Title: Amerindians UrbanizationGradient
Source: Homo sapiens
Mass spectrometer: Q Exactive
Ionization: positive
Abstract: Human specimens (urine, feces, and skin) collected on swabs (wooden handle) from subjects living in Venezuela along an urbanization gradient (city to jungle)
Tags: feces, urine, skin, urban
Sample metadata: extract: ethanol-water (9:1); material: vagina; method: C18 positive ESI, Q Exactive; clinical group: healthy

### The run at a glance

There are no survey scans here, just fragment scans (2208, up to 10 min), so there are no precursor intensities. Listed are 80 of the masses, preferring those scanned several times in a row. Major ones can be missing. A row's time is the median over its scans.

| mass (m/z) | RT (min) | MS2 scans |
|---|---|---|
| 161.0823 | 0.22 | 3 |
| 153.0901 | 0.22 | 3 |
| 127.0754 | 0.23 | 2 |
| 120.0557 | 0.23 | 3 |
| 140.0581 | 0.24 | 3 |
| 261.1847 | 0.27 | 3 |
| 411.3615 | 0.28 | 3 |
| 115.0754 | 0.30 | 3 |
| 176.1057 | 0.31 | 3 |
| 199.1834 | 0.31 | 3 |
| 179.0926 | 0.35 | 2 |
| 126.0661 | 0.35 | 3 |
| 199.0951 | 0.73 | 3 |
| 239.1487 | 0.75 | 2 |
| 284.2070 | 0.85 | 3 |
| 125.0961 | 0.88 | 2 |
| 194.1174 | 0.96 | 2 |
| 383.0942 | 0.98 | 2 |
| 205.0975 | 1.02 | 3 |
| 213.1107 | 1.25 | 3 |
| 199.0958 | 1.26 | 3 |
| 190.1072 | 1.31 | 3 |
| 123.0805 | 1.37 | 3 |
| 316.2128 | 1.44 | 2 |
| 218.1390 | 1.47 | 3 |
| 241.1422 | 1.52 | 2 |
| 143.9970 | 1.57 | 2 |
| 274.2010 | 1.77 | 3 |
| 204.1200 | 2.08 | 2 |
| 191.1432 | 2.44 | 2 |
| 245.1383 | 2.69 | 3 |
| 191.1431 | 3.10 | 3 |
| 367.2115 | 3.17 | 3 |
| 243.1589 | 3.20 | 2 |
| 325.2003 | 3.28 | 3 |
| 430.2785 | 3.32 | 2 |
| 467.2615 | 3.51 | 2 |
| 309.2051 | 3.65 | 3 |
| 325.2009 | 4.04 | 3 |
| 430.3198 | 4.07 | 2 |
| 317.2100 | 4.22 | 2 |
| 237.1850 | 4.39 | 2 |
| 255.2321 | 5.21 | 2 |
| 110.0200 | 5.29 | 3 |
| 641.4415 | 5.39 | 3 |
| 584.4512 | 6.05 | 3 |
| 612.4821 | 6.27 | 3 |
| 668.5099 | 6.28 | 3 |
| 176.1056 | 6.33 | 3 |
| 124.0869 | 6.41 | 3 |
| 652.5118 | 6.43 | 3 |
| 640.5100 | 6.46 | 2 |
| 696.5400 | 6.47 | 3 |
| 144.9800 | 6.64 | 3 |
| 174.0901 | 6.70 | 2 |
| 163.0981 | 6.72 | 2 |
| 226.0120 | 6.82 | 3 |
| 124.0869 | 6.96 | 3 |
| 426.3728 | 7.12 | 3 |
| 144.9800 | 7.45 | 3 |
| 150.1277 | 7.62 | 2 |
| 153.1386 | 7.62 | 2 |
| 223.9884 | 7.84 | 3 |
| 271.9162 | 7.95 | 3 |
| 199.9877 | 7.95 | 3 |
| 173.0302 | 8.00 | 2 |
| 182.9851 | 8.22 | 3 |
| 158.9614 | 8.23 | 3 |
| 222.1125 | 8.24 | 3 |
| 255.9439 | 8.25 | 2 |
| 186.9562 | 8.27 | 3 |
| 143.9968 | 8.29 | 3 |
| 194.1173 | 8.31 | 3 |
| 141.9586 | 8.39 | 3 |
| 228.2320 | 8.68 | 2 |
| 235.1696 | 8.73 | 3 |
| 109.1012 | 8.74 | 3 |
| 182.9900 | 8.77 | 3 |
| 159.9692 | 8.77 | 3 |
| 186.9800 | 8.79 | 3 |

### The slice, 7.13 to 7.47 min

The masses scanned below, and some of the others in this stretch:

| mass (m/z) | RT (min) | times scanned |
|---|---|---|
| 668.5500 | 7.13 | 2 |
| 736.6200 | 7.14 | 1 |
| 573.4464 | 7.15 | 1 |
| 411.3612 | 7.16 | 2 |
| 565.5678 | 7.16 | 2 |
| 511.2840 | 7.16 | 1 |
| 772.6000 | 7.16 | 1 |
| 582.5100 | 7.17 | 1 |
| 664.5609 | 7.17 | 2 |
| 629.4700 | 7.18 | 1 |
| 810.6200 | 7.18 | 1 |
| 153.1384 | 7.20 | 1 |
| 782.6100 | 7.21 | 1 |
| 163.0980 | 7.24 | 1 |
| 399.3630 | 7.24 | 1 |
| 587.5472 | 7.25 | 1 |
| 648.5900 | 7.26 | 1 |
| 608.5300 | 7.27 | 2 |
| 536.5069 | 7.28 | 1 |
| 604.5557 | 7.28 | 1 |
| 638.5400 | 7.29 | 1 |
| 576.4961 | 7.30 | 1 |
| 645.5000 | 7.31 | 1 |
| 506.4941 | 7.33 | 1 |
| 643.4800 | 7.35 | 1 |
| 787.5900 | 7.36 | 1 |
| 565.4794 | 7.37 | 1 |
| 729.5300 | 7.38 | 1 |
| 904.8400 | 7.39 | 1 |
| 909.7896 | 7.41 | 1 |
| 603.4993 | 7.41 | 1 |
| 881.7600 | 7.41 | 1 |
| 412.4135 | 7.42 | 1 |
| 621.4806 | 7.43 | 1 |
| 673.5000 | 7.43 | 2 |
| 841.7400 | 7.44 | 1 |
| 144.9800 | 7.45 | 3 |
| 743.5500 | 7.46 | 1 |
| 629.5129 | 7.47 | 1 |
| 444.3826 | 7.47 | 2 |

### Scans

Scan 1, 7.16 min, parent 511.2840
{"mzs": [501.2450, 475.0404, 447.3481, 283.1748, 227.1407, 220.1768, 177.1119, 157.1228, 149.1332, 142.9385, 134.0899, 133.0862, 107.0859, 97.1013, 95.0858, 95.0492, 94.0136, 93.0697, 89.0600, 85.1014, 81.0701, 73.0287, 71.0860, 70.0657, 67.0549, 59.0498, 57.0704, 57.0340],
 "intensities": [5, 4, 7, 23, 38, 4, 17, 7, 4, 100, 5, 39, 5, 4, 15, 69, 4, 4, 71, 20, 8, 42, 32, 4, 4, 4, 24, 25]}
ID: Fragments with one fitting formula: 107.0859 C8H11+, 95.0858 C7H11+, 89.0600 C4H9O2+, 85.1014 C6H13+, 81.0701 C6H9+, 73.0287 C3H5O2+, 71.0860 C5H11+, 57.0704 C4H9+, 57.0340 C3H5O+. Often a marker: 89.0600 (polyethylene glycol unit); isomers are possible. No formula scored well. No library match.

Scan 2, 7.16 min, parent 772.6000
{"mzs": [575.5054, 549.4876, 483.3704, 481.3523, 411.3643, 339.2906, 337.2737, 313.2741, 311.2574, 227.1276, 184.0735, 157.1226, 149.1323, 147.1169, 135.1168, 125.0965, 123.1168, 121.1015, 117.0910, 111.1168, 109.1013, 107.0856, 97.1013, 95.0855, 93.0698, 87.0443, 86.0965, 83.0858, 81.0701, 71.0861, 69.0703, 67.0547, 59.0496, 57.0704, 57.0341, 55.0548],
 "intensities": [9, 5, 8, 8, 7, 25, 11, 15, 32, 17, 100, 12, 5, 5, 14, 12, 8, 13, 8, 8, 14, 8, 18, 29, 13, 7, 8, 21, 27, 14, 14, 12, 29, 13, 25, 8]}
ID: Fragments with one fitting formula: 123.1168 C9H15+, 111.1168 C8H15+, 109.1013 C8H13+, 107.0856 C8H11+, 97.1013 C7H13+, 95.0855 C7H11+, 93.0698 C7H9+, 87.0443 C4H7O2+, 86.0965 C5H12N+, 83.0858 C6H11+, 81.0701 C6H9+, 71.0861 C5H11+, 69.0703 C5H9+, 67.0547 C5H7+, 59.0496 C3H7O+, 57.0704 C4H9+, 57.0341 C3H5O+, 55.0548 C4H7+. No formula scored well. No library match.

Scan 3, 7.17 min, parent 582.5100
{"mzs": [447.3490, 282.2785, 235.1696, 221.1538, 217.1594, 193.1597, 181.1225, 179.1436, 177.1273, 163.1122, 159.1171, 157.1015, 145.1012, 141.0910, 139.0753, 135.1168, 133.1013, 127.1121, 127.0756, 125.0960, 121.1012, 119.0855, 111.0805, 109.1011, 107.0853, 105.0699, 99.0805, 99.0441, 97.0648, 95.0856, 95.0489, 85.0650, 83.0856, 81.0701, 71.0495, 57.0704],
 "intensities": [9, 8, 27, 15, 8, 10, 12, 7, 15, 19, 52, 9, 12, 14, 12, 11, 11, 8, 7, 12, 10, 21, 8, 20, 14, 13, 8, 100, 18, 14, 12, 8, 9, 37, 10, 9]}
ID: Candidate ion formulas, none certain: C35H68NO5+, score 0.80. If right, neutral C35H64O5, [M+NH4]+. Assuming C35H68NO5+: fragments: 282.2785 C18H36NO+, 235.1696 C15H23O2+, 221.1538 C14H21O2+, 217.1594 C15H21O+, 193.1597 C13H21O+, 181.1225 C11H17O2+, 179.1436 C12H19O+, 177.1273 C12H17O+, 163.1122 C11H15O+, 159.1171 C12H15+, 157.1015 C12H13+, 145.1012 C11H13+, 141.0910 C8H13O2+, 139.0753 C8H11O2+, 127.1121 C8H15O+, 127.0756 C7H11O2+, 119.0855 C9H11+, 111.0805 C7H11O+, 109.1011 C8H13+, 107.0853 C8H11+, 105.0699 C8H9+, 99.0805 C6H11O+, 99.0441 C5H7O2+, 97.0648 C6H9O+, 95.0856 C7H11+, 95.0489 C6H7O+, 85.0650 C5H9O+, 83.0856 C6H11+, 81.0701 C6H9+, 71.0495 C4H7O+, 57.0704 C4H9+. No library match.

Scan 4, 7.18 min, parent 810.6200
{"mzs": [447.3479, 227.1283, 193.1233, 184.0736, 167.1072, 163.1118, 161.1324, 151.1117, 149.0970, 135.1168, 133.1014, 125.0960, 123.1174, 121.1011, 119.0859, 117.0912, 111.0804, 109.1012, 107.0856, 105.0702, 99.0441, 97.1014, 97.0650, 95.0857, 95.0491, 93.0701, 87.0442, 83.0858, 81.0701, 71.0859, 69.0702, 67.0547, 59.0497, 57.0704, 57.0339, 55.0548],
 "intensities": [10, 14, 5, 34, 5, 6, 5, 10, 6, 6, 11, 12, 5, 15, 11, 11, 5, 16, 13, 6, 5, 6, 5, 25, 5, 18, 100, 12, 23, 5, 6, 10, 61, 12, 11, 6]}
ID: Fragments with one fitting formula: 149.0970 C10H13O+, 123.1174 C9H15+, 119.0859 C9H11+, 109.1012 C8H13+, 107.0856 C8H11+, 105.0702 C8H9+, 97.1014 C7H13+, 95.0857 C7H11+, 93.0701 C7H9+, 87.0442 C4H7O2+, 83.0858 C6H11+, 81.0701 C6H9+, 69.0702 C5H9+, 67.0547 C5H7+, 59.0497 C3H7O+, 57.0704 C4H9+, 57.0339 C3H5O+, 55.0548 C4H7+. No formula scored well. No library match.

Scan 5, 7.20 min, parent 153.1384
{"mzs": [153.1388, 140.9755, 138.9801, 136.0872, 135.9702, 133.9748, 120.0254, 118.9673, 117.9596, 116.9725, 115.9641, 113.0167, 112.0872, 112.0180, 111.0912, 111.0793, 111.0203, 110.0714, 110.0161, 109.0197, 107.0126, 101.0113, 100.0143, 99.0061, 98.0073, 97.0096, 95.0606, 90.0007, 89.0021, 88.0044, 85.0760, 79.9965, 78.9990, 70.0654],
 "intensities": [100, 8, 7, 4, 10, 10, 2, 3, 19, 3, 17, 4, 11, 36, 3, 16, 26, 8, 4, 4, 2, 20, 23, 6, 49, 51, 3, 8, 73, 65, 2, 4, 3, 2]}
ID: The ion is C9H17N2+. Another ion of the same compound would help confirm this. Much of the strong signal is not assigned to this ion.

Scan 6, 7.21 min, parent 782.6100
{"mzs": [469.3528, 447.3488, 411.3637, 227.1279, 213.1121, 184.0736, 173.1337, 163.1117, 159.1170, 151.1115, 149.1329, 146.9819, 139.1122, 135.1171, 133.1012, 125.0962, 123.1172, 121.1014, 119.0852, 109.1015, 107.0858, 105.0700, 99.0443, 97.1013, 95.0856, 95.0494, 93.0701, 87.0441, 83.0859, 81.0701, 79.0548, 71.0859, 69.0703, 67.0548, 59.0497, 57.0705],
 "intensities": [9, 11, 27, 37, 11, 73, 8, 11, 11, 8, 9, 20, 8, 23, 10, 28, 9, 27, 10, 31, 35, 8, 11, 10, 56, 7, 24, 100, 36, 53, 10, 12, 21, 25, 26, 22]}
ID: Fragments with one fitting formula: 173.1337 C13H17+, 159.1170 C12H15+, 149.1329 C11H17+, 123.1172 C9H15+, 119.0852 C9H11+, 109.1015 C8H13+, 107.0858 C8H11+, 105.0700 C8H9+, 97.1013 C7H13+, 95.0856 C7H11+, 93.0701 C7H9+, 87.0441 C4H7O2+, 83.0859 C6H11+, 81.0701 C6H9+, 79.0548 C6H7+, 71.0859 C5H11+, 69.0703 C5H9+, 67.0548 C5H7+, 59.0497 C3H7O+, 57.0705 C4H9+. No formula scored well. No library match.

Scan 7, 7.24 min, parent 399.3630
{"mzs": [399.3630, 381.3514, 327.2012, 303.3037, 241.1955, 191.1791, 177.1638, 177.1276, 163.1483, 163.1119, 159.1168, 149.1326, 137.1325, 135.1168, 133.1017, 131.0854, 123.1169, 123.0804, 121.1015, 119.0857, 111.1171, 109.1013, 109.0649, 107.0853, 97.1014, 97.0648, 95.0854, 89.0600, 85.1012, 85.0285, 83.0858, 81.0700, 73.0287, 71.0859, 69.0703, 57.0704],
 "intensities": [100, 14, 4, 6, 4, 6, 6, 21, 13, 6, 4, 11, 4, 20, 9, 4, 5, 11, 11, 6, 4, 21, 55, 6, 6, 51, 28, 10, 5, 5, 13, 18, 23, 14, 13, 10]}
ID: Likely formula C28H46O ([M+H]+, ion C28H47O+). Confidence 0.86.
Assigned peaks:
- 57.0704: C4H9+
- 69.0703: C5H9+
- 71.0859: C5H11+
- 81.0700: C6H9+
- 83.0858: C6H11+
- 85.1012: C6H13+
- 95.0854: C7H11+
- 97.0648: C6H9O+
- 97.1014: C7H13+
- 107.0853: C8H11+
- 109.0649: C7H9O+
- 109.1013: C8H13+
- 111.1171: C8H15+
- 119.0857: C9H11+
- 123.1169: C9H15+
- 131.0854: C10H11+
- 137.1325: C10H17+
- 149.1326: C11H17+
- 159.1168: C12H15+
- 163.1119: C11H15O+
- 163.1483: C12H19+
- 177.1276: C12H17O+
- 177.1638: C13H21+
- 191.1791: C14H23+
- 241.1955: C18H25+ (C10H22O lost)
- 303.3037: C22H39+ (C6H8O lost)
- 381.3514: C28H45+ (H2O lost)
- 399.3630: C28H47O+ (precursor)

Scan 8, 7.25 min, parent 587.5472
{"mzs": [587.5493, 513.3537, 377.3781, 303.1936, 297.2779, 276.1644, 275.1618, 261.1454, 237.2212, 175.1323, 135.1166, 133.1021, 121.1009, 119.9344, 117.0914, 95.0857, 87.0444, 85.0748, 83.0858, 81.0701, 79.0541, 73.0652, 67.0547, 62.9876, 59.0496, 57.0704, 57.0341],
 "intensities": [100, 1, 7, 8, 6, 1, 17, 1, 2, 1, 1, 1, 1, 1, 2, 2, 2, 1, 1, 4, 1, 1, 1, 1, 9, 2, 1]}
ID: Tentative composition C36H72N2NaO2+. Another ion of the same compound would help confirm this. Confidence 0.59.
Assigned peaks:
- 57.0341: C3H5O+
- 57.0704: C4H9+
- 59.0496: C3H7O+
- 67.0547: C5H7+
- 73.0652: C4H9O+
- 79.0541: C6H7+
- 81.0701: C6H9+
- 83.0858: C6H11+
- 87.0444: C4H7O2+
- 95.0857: C7H11+
- 117.0914: C6H13O2+
- 237.2212: C16H29O+
- 297.2779: C19H37O2+
- 587.5493: C36H72N2NaO2+ (precursor)

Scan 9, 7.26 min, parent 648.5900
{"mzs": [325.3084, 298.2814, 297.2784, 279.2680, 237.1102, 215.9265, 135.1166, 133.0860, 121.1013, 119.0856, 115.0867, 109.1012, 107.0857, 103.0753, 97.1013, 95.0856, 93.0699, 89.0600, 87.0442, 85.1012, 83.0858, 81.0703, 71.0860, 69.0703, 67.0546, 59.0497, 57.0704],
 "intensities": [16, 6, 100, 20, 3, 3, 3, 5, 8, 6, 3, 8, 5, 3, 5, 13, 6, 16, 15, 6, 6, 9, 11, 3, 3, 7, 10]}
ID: Fragments with one fitting formula: 119.0856 C9H11+, 109.1012 C8H13+, 107.0857 C8H11+, 95.0856 C7H11+, 93.0699 C7H9+, 89.0600 C4H9O2+, 87.0442 C4H7O2+, 85.1012 C6H13+, 83.0858 C6H11+, 81.0703 C6H9+, 71.0860 C5H11+, 59.0497 C3H7O+, 57.0704 C4H9+. Often a marker: 89.0600 (polyethylene glycol unit); isomers are possible. Candidate ion formulas, none certain: C41H78NO4+, score 0.44. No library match.

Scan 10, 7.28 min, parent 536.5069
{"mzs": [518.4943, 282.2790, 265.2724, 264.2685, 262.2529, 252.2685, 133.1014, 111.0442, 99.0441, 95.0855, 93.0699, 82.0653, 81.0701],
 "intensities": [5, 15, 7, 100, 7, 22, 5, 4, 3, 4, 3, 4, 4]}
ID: ceramide; Cer 18:1;O2/16:1; C34H65NO3; [M+H]+.
Assigned peaks:
- 82.0653: C5H8N+
- 95.0855: C7H11+
- 111.0442: C6H7O2+
- 252.2685: C17H34N+
- 262.2529: C18H32N+
- 264.2685: C18H34N+
- 282.2790: C18H36NO+
- 518.4943: C34H64NO2+ (H2O lost)

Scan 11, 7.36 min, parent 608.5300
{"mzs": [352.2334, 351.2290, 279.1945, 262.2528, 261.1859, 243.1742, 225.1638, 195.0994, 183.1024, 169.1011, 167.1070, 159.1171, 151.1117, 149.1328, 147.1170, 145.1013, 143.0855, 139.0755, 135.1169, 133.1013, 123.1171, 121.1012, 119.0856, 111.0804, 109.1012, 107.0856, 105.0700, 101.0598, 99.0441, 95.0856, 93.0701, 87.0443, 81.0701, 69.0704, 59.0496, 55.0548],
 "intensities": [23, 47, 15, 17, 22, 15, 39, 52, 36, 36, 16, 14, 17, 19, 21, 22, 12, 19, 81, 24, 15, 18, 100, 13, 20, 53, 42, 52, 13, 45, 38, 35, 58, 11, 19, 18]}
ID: Fragments with one fitting formula: 169.1011 C13H13+, 159.1171 C12H15+, 149.1328 C11H17+, 147.1170 C11H15+, 145.1013 C11H13+, 143.0855 C11H11+, 123.1171 C9H15+, 119.0856 C9H11+, 109.1012 C8H13+, 107.0856 C8H11+, 105.0700 C8H9+, 95.0856 C7H11+, 93.0701 C7H9+, 87.0443 C4H7O2+, 81.0701 C6H9+, 69.0704 C5H9+, 59.0496 C3H7O+, 55.0548 C4H7+. No formula scored well. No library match.

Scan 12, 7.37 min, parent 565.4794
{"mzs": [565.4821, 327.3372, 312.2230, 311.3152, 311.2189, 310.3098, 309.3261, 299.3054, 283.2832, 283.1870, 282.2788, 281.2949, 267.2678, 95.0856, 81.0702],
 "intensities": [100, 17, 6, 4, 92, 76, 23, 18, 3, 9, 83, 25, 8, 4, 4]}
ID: Candidate ion formulas, none certain: C30H65N2O7+, score 0.11. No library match.

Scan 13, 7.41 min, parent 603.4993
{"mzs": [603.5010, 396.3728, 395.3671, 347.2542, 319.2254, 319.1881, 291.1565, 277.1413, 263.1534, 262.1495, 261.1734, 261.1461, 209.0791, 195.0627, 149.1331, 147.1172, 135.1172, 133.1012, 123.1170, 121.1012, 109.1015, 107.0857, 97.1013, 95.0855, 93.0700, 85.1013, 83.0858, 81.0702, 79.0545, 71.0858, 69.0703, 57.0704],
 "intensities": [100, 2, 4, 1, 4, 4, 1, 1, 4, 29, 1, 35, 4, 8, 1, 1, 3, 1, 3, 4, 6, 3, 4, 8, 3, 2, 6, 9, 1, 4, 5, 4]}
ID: Fragments with one fitting formula: 123.1170 C9H15+, 109.1015 C8H13+, 107.0857 C8H11+, 97.1013 C7H13+, 95.0855 C7H11+, 93.0700 C7H9+, 83.0858 C6H11+, 81.0702 C6H9+, 71.0858 C5H11+, 69.0703 C5H9+, 57.0704 C4H9+. No formula scored well. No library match.

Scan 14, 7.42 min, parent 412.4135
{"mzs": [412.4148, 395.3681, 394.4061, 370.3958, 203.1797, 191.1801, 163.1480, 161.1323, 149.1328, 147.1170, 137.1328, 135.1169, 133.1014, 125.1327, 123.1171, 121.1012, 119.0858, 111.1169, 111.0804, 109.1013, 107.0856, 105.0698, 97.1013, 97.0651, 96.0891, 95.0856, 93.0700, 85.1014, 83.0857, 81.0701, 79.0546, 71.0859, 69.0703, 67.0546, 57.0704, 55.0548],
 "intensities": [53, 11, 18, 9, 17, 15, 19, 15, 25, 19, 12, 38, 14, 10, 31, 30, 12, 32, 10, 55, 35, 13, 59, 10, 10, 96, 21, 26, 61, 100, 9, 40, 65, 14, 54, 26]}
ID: Tentative composition C26H54NO2+. Confidence 0.81.
Assigned peaks:
- 55.0548: C4H7+
- 57.0704: C4H9+
- 67.0546: C5H7+
- 69.0703: C5H9+
- 71.0859: C5H11+
- 79.0546: C6H7+
- 81.0701: C6H9+
- 83.0857: C6H11+
- 85.1014: C6H13+
- 93.0700: C7H9+
- 95.0856: C7H11+
- 97.0651: C6H9O+
- 97.1013: C7H13+
- 105.0698: C8H9+
- 107.0856: C8H11+
- 109.1013: C8H13+
- 111.0804: C7H11O+
- 111.1169: C8H15+
- 119.0858: C9H11+
- 123.1171: C9H15+
- 125.1327: C9H17+
- 137.1328: C10H17+
- 147.1170: C11H15+
- 149.1328: C11H17+
- 161.1323: C12H17+
- 163.1480: C12H19+
- 191.1801: C14H23+
- 203.1797: C15H23+
- 394.4061: C26H52NO+ (H2O lost)
- 412.4148: C26H54NO2+ (precursor)

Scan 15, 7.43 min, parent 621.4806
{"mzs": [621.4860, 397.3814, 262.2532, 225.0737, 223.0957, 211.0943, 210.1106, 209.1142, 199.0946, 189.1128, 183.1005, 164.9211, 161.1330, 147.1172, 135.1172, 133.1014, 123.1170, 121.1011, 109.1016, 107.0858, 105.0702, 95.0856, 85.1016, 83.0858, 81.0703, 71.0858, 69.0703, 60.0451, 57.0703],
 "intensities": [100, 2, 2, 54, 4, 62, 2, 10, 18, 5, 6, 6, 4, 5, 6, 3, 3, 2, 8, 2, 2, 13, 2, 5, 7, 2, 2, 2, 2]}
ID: Fragments with one fitting formula: 161.1330 C12H17+, 147.1172 C11H15+, 109.1016 C8H13+, 95.0856 C7H11+, 83.0858 C6H11+, 81.0703 C6H9+. No formula scored well. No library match.

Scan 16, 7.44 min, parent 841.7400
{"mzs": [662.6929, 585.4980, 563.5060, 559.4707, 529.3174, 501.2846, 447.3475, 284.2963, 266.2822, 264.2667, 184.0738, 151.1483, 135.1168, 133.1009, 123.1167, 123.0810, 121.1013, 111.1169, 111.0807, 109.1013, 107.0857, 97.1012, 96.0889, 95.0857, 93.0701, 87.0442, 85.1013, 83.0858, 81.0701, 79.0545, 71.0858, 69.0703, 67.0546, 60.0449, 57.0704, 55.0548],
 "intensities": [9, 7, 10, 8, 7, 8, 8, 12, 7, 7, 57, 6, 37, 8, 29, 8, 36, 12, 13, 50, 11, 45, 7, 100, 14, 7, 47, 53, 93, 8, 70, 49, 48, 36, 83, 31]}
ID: Fragments with one fitting formula: 151.1483 C11H19+, 123.1167 C9H15+, 111.1169 C8H15+, 109.1013 C8H13+, 107.0857 C8H11+, 97.1012 C7H13+, 95.0857 C7H11+, 93.0701 C7H9+, 87.0442 C4H7O2+, 85.1013 C6H13+, 83.0858 C6H11+, 81.0701 C6H9+, 79.0545 C6H7+, 71.0858 C5H11+, 69.0703 C5H9+, 67.0546 C5H7+, 60.0449 C2H6NO+, 57.0704 C4H9+, 55.0548 C4H7+. No formula scored well. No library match.

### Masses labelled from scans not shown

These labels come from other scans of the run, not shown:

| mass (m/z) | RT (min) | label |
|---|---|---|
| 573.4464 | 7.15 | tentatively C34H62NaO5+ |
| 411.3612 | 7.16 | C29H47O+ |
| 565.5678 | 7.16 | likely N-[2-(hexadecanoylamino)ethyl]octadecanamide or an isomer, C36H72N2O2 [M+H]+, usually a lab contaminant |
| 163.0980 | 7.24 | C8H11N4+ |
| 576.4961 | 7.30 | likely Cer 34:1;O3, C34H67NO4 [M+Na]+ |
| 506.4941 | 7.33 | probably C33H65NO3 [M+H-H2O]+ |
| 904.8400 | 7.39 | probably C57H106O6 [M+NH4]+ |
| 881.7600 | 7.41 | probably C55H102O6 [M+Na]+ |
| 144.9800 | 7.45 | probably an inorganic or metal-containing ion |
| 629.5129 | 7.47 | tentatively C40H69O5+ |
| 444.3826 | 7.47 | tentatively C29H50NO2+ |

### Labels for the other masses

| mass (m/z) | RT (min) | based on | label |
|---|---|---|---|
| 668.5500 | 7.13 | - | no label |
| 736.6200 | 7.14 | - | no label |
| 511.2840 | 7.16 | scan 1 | no label |
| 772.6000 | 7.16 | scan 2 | no label |
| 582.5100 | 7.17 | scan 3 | no label |
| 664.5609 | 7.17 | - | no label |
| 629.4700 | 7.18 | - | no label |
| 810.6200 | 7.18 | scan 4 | no label |
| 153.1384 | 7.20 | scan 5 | probably C9H17N2+ (the spectrum may be mixed) |
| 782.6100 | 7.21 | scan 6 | no label |
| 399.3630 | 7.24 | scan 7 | probably C28H46O [M+H]+ |
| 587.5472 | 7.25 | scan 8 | tentatively C36H72N2NaO2+ |
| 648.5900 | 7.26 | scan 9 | no label |
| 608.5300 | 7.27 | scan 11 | no label |
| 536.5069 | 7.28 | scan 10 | Cer 18:1;O2/16:1, C34H65NO3 [M+H]+ |
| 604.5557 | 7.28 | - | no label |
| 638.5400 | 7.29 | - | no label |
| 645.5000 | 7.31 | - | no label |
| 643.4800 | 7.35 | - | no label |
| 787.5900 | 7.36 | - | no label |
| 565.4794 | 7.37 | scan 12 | no label |
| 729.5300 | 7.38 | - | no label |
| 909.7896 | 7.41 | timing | probably [M+Na]+ of the molecule that gives 904.8400 (C57H106O6) |
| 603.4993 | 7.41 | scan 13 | no label |
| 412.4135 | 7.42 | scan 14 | tentatively C26H54NO2+ |
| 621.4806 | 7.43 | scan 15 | no label |
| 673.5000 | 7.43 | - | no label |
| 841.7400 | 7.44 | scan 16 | no label |
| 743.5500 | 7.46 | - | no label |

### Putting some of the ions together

- At 7.39 min, 2 masses probably come from one molecule, C57H106O6: 904.8400 [M+NH4]+ and 909.7896 [M+Na]+.